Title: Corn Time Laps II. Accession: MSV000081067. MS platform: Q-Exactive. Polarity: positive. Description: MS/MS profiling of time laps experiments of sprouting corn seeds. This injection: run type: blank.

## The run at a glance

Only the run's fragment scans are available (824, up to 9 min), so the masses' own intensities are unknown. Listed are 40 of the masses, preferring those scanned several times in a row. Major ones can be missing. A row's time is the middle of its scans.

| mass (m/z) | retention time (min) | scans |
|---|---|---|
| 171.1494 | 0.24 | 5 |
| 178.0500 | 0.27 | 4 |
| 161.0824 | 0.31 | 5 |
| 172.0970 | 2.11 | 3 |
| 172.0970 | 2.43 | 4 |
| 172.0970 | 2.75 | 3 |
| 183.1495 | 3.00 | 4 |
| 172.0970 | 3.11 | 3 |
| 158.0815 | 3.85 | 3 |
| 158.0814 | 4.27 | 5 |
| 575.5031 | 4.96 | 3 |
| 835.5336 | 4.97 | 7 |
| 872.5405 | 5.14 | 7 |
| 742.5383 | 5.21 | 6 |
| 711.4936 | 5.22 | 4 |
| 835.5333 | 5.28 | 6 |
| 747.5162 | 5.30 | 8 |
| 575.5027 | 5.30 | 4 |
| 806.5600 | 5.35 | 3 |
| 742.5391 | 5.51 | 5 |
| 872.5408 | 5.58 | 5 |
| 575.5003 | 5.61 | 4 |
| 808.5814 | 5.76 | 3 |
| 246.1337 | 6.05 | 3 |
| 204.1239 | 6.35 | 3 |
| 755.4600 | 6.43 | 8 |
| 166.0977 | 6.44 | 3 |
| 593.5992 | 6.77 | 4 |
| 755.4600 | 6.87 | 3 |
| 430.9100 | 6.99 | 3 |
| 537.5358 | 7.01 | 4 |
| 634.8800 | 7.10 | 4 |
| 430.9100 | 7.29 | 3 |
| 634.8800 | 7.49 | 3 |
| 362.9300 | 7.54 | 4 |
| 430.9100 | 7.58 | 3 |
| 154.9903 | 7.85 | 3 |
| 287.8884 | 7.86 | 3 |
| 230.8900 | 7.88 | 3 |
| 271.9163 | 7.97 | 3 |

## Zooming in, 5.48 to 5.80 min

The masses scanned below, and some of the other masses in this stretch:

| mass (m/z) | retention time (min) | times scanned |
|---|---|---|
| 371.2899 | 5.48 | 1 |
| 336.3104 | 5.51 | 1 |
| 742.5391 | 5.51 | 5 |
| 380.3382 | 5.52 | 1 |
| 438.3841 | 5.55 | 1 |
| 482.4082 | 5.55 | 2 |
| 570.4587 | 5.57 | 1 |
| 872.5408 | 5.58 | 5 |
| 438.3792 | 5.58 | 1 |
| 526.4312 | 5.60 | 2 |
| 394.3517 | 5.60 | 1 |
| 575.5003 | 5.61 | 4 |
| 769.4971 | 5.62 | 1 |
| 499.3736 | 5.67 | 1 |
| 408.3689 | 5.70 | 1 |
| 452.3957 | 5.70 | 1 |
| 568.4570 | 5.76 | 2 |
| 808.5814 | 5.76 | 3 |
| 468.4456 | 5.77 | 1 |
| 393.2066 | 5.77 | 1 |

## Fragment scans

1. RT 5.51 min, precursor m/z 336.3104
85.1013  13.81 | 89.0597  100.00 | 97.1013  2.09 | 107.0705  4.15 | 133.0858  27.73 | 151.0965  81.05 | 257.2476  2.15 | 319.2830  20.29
Likely Triethylene Glycol Monododecyl Ether, CCCCCCCCCCCCOCCOCCOCCO or a close isomer (C18H38O4, [M+NH4]+).
Peak formulas, by exact mass:
- m/z 85.1013 C6H13+
- m/z 107.0705 C4H11O3+
- m/z 151.0965 C6H15O4+ loss of C12H27N
- m/z 319.2830 C18H39O4+ loss of NH3

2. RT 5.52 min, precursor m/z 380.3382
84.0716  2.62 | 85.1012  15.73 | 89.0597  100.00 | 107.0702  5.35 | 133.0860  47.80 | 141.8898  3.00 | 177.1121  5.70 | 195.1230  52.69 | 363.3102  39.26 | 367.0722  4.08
Likely 3,6,9,12-Tetraoxatetracosan-1-ol, CCCCCCCCCCCCOCCOCCOCCOCCO or a close isomer (C20H42O5, [M+NH4]+).
Peak formulas, by exact mass:
- m/z 85.1012 C6H13+
- m/z 107.0702 C4H11O3+
- m/z 195.1230 C8H19O5+ loss of C12H27N
- m/z 363.3102 C20H43O5+ loss of NH3

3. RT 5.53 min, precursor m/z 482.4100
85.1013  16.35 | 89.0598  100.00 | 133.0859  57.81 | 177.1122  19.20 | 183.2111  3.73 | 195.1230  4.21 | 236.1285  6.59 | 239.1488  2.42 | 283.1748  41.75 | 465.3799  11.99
Small ions: 89.0598 C4H9O2+, 85.1013 C6H13+. Possible markers: 89.0598 (polyethylene glycol unit). No formula scored well. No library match.

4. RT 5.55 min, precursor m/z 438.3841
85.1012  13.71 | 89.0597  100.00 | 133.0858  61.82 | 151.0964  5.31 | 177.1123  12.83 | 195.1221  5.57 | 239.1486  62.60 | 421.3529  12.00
Small ions: 89.0597 C4H9O2+, 85.1012 C6H13+. Possible markers: 89.0597 (polyethylene glycol unit). No formula scored well. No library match.

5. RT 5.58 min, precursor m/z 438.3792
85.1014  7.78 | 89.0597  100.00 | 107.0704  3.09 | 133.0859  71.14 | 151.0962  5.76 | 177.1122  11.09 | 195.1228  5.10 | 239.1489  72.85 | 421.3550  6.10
C23H52NO6+; most likely C23H48O6 as [M+NH4]+. No structure assigned. Likely class: Organooxygen compounds.
Chance of each structure for C23H48O6 [M+NH4]+:
- 2-[2-[2-[2-(2-tridecoxyethoxy)ethoxy]ethoxy]ethoxy]ethanol, CCCCCCCCCCCCCOCCOCCOCCOCCOCCO, p=20%
- CCCCCCCCCCCC(C)OCCOCCOCCOCCOCCO (in silico), p=11%
- something else, p=69%
Peak formulas, by exact mass:
- m/z 85.1014 C6H13+
- m/z 151.0962 C6H15O4+
- m/z 195.1228 C8H19O5+
- m/z 239.1489 C10H23O6+ loss of C13H29N
- m/z 421.3550 C23H49O6+ loss of NH3

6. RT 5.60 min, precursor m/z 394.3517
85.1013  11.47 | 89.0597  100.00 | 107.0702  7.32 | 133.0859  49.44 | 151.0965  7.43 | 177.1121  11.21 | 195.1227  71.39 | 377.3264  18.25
C21H48NO5+; most likely C21H44O5 as [M+NH4]+. No structure assigned. This scan alone may not settle the call.
Chance of each structure for C21H44O5 [M+NH4]+:
- 2-[2-[2-(2-tridecoxyethoxy)ethoxy]ethoxy]ethanol, CCCCCCCCCCCCCOCCOCCOCCOCCO, p=12%
- 2-[2-[2-(2-tridecan-7-yloxyethoxy)ethoxy]ethoxy]ethanol, CCCCCCC(CCCCCC)OCCOCCOCCOCCO, p=6%
- CCCCCCCCCCCC(C)OCCOCCOCCOCCO (in silico), p=4%
- something else, p=78%
Peak formulas, by exact mass:
- m/z 85.1013 C6H13+
- m/z 107.0702 C4H11O3+
- m/z 151.0965 C6H15O4+
- m/z 195.1227 C8H19O5+ loss of C13H29N
- m/z 377.3264 C21H45O5+ loss of NH3

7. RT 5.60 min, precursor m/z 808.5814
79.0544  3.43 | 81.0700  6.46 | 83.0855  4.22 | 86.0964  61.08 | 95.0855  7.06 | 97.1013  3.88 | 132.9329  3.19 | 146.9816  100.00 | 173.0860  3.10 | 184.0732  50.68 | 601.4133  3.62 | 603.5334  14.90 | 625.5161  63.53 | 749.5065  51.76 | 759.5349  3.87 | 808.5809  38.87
C44H84NNaO8P+; most likely C44H84NO8P as [M+Na]+. No structure assigned. Likely class: Glycerophospholipids.
Peak formulas, by exact mass:
- m/z 81.0700 C6H9+
- m/z 83.0855 C6H11+
- m/z 86.0964 C5H12N+
- m/z 95.0855 C7H11+
- m/z 146.9816 C2H5NaO4P+
- m/z 749.5065 C41H75NaO8P+ loss of C3H9N
- m/z 808.5809 C44H84NNaO8P+ precursor

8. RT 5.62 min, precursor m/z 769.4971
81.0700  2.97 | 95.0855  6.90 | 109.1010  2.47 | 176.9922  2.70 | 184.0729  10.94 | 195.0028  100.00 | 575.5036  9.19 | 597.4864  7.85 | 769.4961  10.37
C40H75NaO10P+; most likely C40H75O10P as [M+Na]+. No structure assigned. Likely class: Glycerophospholipids. This scan alone may not settle the call.
Peak formulas, by exact mass:
- m/z 95.0855 C7H11+
- m/z 195.0028 C3H9NaO6P+
- m/z 769.4961 C40H75NaO10P+ precursor

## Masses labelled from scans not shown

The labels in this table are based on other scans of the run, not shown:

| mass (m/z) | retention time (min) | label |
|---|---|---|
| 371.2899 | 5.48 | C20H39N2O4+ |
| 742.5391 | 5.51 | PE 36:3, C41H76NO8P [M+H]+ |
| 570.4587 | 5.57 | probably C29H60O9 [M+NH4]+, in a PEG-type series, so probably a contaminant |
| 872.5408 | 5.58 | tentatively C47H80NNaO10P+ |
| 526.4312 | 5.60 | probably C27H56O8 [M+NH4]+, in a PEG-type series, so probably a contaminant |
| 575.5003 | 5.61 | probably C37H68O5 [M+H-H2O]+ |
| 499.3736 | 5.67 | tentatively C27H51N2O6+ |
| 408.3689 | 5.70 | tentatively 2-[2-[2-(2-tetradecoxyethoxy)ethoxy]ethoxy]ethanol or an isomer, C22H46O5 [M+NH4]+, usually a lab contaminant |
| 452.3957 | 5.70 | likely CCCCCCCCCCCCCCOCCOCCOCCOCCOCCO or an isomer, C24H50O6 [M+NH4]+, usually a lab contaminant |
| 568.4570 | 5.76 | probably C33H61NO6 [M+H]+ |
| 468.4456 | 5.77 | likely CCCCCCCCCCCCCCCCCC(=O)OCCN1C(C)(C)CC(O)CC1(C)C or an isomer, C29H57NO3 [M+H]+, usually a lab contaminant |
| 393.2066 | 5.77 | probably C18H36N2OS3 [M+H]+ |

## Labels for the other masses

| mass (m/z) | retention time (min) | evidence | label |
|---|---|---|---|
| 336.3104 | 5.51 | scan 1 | likely Triethylene Glycol Monododecyl Ether or an isomer, C18H38O4 [M+NH4]+, usually a lab contaminant |
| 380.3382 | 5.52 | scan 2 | likely 3,6,9,12-Tetraoxatetracosan-1-ol or an isomer, C20H42O5 [M+NH4]+, usually a lab contaminant |
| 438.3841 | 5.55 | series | probably an ethoxylated polymer, one of a series with steps of C2H4O |
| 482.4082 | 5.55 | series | probably an ethoxylated polymer, one of a series with steps of C2H4O |
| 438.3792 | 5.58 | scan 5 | probably C23H48O6 [M+NH4]+, in a PEG-type series, so probably a contaminant |
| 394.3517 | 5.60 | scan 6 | probably C21H44O5 [M+NH4]+, in a PEG-type series, so probably a contaminant |
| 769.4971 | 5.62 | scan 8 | probably C40H75O10P [M+Na]+ |
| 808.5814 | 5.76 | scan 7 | probably C44H84NO8P [M+Na]+ |